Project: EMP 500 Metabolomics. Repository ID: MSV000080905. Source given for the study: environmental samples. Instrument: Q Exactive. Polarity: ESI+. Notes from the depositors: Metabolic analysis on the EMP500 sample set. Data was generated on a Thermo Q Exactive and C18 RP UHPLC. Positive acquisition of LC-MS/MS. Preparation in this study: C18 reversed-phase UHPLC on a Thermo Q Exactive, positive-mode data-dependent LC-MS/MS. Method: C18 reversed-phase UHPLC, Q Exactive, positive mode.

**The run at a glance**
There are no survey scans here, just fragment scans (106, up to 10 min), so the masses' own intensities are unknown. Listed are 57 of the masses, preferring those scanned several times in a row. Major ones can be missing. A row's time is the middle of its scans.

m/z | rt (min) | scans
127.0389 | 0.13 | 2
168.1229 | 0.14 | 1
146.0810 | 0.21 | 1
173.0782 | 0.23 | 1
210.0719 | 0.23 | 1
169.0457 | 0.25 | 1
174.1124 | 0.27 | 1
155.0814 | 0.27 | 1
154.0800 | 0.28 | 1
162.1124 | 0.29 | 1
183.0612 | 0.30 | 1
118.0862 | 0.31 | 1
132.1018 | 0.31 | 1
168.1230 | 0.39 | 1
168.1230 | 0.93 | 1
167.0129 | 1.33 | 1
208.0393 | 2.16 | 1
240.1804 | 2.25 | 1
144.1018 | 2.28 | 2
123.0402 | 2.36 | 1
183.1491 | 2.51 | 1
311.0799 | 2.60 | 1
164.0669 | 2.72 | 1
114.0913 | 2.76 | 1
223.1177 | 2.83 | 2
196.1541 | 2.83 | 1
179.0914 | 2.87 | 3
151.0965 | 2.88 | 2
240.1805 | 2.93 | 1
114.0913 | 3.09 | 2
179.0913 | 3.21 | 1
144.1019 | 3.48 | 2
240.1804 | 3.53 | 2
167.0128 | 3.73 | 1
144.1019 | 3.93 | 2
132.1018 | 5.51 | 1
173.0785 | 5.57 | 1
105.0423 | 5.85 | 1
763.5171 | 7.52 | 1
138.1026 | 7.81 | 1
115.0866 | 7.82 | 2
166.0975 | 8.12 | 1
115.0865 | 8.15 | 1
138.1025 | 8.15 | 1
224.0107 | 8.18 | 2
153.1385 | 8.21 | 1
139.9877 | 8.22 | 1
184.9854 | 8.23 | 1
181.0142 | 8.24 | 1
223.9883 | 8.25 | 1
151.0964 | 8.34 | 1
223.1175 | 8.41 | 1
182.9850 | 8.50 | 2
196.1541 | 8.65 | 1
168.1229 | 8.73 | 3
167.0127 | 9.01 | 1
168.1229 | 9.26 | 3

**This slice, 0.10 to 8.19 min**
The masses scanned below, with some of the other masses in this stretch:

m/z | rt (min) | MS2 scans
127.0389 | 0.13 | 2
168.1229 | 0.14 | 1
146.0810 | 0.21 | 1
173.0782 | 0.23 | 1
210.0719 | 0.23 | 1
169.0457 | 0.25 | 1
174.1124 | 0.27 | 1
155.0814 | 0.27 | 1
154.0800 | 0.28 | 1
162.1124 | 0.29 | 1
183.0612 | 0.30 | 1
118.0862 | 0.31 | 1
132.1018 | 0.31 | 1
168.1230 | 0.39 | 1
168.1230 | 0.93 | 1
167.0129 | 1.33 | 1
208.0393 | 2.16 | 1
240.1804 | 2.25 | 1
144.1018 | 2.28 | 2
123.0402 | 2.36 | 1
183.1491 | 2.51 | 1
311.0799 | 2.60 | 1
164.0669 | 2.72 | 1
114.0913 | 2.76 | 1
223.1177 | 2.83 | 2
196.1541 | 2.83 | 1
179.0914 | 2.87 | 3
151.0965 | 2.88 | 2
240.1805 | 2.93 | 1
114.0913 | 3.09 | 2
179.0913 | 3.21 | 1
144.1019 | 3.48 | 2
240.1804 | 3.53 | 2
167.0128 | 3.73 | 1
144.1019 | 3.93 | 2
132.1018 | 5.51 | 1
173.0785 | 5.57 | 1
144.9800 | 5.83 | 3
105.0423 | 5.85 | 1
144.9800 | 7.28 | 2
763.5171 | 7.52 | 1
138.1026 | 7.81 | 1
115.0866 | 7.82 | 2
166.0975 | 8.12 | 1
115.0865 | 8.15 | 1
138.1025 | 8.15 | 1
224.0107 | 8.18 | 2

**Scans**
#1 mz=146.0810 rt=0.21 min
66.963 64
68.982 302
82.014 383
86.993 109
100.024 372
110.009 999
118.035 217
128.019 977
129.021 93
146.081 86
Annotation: Ion formula probably C6H12NO3+. Much of the strong signal is not assigned to this ion.

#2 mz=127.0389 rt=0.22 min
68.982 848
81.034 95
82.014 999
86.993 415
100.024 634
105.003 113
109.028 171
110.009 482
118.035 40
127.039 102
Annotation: Ion formula probably C6H7O3+. Much of the strong signal is not assigned to this ion.

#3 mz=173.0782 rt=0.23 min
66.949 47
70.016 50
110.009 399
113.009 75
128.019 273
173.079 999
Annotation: Ion formula C6H14NaO4+; adduct and structure open. This ion alone may not settle the call.

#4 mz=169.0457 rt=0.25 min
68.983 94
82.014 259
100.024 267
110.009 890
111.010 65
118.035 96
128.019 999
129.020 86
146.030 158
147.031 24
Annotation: Probably not a sample metabolite as such: magnesium adduct ion, MgC5H9N2O3+. This scan alone may not settle the call.

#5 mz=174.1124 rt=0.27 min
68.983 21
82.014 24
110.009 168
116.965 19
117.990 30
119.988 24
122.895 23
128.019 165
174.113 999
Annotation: Ion formula C8H16NO3+; adduct and structure open. This scan alone may not settle the call.

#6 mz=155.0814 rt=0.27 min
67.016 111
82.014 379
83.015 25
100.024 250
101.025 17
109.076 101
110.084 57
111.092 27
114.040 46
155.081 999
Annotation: Ion formula C7H11N2O2+; adduct and structure open. This scan alone may not settle the call.

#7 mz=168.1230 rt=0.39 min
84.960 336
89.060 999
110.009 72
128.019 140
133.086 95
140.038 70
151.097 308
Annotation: Likely formula C6H14O4 ([M+NH4]+, ion C6H18NO4+).
Peaks:
  89.060 = C4H9O2+
  133.086 = C6H13O3+ (H2O + NH3 lost)
  151.097 = C6H15O4+ (NH3 lost)
Candidates for C6H14O4 [M+NH4]+, with the chance of each:
  Triethylene glycol, OCCOCCOCCO 0.54
  none of these 0.46

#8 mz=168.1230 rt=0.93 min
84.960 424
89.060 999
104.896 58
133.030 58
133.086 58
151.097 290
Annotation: Tentatively Triethylene glycol, OCCOCCOCCO or a related isomer (C6H14O4, [M+NH4]+).
Peaks:
  89.060 = C4H9O2+
  133.086 = C6H13O3+ (H2O + NH3 lost)
  151.097 = C6H15O4+ (NH3 lost)
Candidates for C6H14O4 [M+NH4]+, with the chance of each:
  Triethylene glycol, OCCOCCOCCO 0.48
  none of these 0.52

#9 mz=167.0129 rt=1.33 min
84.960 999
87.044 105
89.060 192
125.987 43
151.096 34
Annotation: Reads as inorganic or metal-containing ion. This scan alone may not settle the call.

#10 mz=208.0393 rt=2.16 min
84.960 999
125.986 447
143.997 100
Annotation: Reads as inorganic or metal-containing ion.

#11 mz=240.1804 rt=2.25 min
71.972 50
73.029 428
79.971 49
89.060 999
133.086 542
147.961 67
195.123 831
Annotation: [M+NH4]+ of C10H22O5; best candidate, uncertain: 3,6,9,12-Tetraoxatetradecan-1-ol, CCOCCOCCOCCOCCO. Class: Organooxygen compounds.
Peaks:
  73.029 = C3H5O2+
  89.060 = C4H9O2+
  195.123 = C8H19O5+ (C2H7N lost)
Candidates for C10H22O5 [M+NH4]+, with the chance of each:
  3,6,9,12-Tetraoxatetradecan-1-ol, CCOCCOCCOCCOCCO 0.53
  none of these 0.47

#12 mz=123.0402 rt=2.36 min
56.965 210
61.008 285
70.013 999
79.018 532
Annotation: Probably not a sample metabolite as such: magnesium adduct ion, MgC4H7N2O+.

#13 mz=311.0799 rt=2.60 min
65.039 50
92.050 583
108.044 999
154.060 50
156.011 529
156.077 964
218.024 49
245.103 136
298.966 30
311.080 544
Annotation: [M+H]+ of C12H14N4O4S, probably Sulfadimethoxine, COc1cc(NS(=O)(=O)c2ccc(N)cc2)nc(OC)n1.
Peaks:
  65.039 = C5H5+
  92.050 = C6H6N+ (piece *c1ccc(N)cc1)
  108.044 = C6H6NO+
  154.060 = C6H8N3O2+ (piece *Nc1cc(OC)nc(OC)n1)
  156.011 = C6H6NO2S+ (piece *S(=O)(=O)c1ccc(N)cc1)
  156.077 = C6H10N3O2+ (piece *Nc1cc(OC)nc(OC)n1)
  218.024 = C6H8N3O4S+ (piece *S(=O)(=O)Nc1cc(OC)nc(OC)n1)
  245.103 = C12H13N4O2+ (H2O2S lost)
  311.080 = precursor
Candidates for C12H14N4O4S [M+H]+, with the chance of each:
  Sulfadimethoxine, COc1cc(NS(=O)(=O)c2ccc(N)cc2)nc(OC)n1 0.78
  sulphamoprine, COc1cc(OC)nc(NS(=O)(=O)c2ccc(N)cc2)n1 0.09
  Sulfadoxine, COc1ncnc(NS(=O)(=O)c2ccc(N)cc2)c1OC 0.05
  none of these 0.08

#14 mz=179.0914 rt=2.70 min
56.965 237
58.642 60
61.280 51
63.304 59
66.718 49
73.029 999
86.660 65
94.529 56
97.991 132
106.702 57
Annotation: Ion formula probably C7H15O5+.
Peaks:
  73.029 = C3H5O2+
Candidates for C7H14O5 [M+H]+, with the chance of each:
  2-[2-(2-hydroxyethoxy)ethoxy]ethyl formate, O=COCCOCCOCCO 0.40
  none of these 0.60

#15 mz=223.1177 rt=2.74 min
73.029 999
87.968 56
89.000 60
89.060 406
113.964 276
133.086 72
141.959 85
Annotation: Tentatively 2-[2-[2-(2-hydroxyethoxy)ethoxy]ethoxy]ethyl formate, O=COCCOCCOCCOCCO or a related isomer (C9H18O6, [M+H]+).
Peaks:
  73.029 = C3H5O2+
  89.060 = C4H9O2+
  133.086 = C6H13O3+ (C3H6O3 lost)
Candidates for C9H18O6 [M+H]+, with the chance of each:
  2-[2-[2-(2-hydroxyethoxy)ethoxy]ethoxy]ethyl formate, O=COCCOCCOCCOCCO 0.43
  none of these 0.57

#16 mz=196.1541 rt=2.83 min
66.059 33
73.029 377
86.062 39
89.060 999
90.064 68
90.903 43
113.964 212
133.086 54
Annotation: [M+NH4]+ of C8H18O4; best candidate, uncertain: 2-[2-(2-Ethoxyethoxy)ethoxy]ethanol, CCOCCOCCOCCO.
Peaks:
  73.029 = C3H5O2+
  89.060 = C4H9O2+
  133.086 = C6H13O3+
Candidates for C8H18O4 [M+NH4]+, with the chance of each:
  2-[2-(2-Ethoxyethoxy)ethoxy]ethanol, CCOCCOCCOCCO 0.67
  none of these 0.33

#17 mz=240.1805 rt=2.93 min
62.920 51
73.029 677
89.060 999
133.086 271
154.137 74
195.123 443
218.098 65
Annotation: [M+NH4]+ of C10H22O5; best candidate, uncertain: 3,6,9,12-Tetraoxatetradecan-1-ol, CCOCCOCCOCCOCCO. Class: Organooxygen compounds.
Peaks:
  73.029 = C3H5O2+
  89.060 = C4H9O2+
  195.123 = C8H19O5+ (C2H7N lost)
Candidates for C10H22O5 [M+NH4]+, with the chance of each:
  3,6,9,12-Tetraoxatetradecan-1-ol, CCOCCOCCOCCOCCO 0.53
  none of these 0.47

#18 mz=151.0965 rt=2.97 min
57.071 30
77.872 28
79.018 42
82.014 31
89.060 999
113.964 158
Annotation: Likely formula C6H14O4 ([M+H]+, ion C6H15O4+).
Peaks:
  89.060 = C4H9O2+ (C2H6O2 lost)
Candidates for C6H14O4 [M+H]+, with the chance of each:
  Triethylene glycol, OCCOCCOCCO 0.49
  none of these 0.51

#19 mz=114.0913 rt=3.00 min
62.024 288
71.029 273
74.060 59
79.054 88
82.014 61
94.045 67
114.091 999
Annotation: Likely formula C6H11NO ([M+H]+, ion C6H12NO+).

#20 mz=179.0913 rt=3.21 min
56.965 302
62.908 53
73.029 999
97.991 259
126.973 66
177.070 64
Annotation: Ion formula probably C7H15O5+.
Peaks:
  73.029 = C3H5O2+
Candidates for C7H14O5 [M+H]+, with the chance of each:
  2-[2-(2-hydroxyethoxy)ethoxy]ethyl formate, O=COCCOCCOCCO 0.40
  none of these 0.60

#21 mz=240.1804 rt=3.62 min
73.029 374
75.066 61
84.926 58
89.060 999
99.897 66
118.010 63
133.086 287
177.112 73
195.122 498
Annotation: [M+NH4]+ of C10H22O5; best candidate, uncertain: 3,6,9,12-Tetraoxatetradecan-1-ol, CCOCCOCCOCCOCCO.
Peaks:
  73.029 = C3H5O2+
  89.060 = C4H9O2+
  177.112 = C8H17O4+
  195.122 = C8H19O5+ (C2H7N lost)
Candidates for C10H22O5 [M+NH4]+, with the chance of each:
  3,6,9,12-Tetraoxatetradecan-1-ol, CCOCCOCCOCCOCCO 0.53
  none of these 0.47

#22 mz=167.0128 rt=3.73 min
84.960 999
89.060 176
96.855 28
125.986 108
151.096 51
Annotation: Reads as inorganic or metal-containing ion.

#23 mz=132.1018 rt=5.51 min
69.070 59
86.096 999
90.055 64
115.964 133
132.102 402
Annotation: Tentatively Leucine, CC(C)CC(N)C(=O)O or a related isomer (C6H13NO2, [M+H]+). Class: Carboxylic acids and derivatives.
Peaks:
  69.070 = C5H9+ (CH5NO2 lost)
  86.096 = C5H12N+ (CH2O2 lost)
  90.055 = C3H8NO2+ (C3H6 lost)
  132.102 = precursor

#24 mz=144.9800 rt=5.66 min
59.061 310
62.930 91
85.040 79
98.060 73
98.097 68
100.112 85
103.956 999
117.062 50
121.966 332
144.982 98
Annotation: Reads as inorganic or metal-containing ion.

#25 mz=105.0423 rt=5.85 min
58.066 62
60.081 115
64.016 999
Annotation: Ion formula probably C4H6N2Na+.
Peaks:
  64.016 = C2H3NNa+ (C2H3N lost)

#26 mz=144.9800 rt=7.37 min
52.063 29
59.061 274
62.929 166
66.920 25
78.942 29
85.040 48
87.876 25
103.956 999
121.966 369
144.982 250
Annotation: Reads as inorganic or metal-containing ion.

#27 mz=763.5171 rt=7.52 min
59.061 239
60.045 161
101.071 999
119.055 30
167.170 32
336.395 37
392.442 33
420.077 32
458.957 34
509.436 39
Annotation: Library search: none. Formula: undetermined. Fragments with one fitting formula: 101.071 C4H9N2O+, 60.045 C2H6NO+, 59.061 C2H7N2+.

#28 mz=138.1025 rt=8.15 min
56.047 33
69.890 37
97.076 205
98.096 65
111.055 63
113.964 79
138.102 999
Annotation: Ion formula C7H12N3+; adduct and structure open.
Peaks:
  97.076 = C5H9N2+ (C2H3N lost)
  98.096 = C6H12N+ (CN2 lost)
  138.102 = precursor

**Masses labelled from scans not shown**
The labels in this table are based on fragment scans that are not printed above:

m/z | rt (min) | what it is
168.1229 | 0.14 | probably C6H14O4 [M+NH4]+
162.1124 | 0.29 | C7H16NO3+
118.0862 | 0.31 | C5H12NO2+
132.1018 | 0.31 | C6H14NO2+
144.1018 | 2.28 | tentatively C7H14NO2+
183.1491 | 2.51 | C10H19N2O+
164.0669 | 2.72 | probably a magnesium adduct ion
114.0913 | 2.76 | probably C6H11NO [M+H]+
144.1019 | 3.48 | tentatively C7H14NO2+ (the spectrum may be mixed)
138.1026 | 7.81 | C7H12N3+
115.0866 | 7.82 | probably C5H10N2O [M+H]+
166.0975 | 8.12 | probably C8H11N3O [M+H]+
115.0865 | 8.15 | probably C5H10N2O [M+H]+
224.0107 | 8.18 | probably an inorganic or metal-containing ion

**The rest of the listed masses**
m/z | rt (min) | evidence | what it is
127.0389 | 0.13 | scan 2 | tentatively C6H7O3+ (the spectrum may be mixed)
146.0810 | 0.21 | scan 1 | tentatively C6H12NO3+ (the spectrum may be mixed)
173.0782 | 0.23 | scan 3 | probably C6H14NaO4+
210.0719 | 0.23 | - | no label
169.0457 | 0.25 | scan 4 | probably a magnesium adduct ion
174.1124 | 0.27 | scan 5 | probably C8H16NO3+
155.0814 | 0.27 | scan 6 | probably C7H11N2O2+
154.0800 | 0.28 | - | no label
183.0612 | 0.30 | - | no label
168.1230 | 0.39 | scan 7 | probably C6H14O4 [M+NH4]+
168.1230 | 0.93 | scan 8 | tentatively Triethylene glycol or an isomer, C6H14O4 [M+NH4]+, usually a lab contaminant
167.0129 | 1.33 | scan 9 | probably an inorganic or metal-containing ion
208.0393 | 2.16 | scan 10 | probably an inorganic or metal-containing ion
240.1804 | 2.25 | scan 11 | tentatively 3,6,9,12-Tetraoxatetradecan-1-ol, C10H22O5 [M+NH4]+, usually a lab contaminant
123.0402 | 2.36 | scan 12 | probably a magnesium adduct ion
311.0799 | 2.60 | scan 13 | likely Sulfadimethoxine, C12H14N4O4S [M+H]+, often an added standard
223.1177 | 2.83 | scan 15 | tentatively 2-[2-[2-(2-hydroxyethoxy)ethoxy]ethoxy]ethyl formate or an isomer, C9H18O6 [M+H]+, usually a lab contaminant
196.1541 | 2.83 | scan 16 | tentatively 2-[2-(2-Ethoxyethoxy)ethoxy]ethanol, C8H18O4 [M+NH4]+, usually a lab contaminant
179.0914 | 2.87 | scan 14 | tentatively C7H15O5+
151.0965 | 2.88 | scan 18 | probably C6H14O4 [M+H]+
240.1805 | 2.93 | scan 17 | tentatively 3,6,9,12-Tetraoxatetradecan-1-ol, C10H22O5 [M+NH4]+, usually a lab contaminant
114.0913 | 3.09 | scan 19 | probably C6H11NO [M+H]+
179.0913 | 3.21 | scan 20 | tentatively C7H15O5+
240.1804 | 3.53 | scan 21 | tentatively 3,6,9,12-Tetraoxatetradecan-1-ol, C10H22O5 [M+NH4]+, usually a lab contaminant
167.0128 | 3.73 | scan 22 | probably an inorganic or metal-containing ion
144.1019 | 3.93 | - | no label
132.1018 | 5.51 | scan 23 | tentatively Leucine or an isomer, C6H13NO2 [M+H]+
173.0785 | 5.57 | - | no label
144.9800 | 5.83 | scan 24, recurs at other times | probably an inorganic or metal-containing ion (perhaps background, or a peak's tail)
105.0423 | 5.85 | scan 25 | tentatively C4H6N2Na+
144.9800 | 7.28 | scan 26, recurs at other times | probably an inorganic or metal-containing ion (perhaps background, or a peak's tail)
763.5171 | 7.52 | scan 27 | no label
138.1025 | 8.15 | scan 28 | C7H12N3+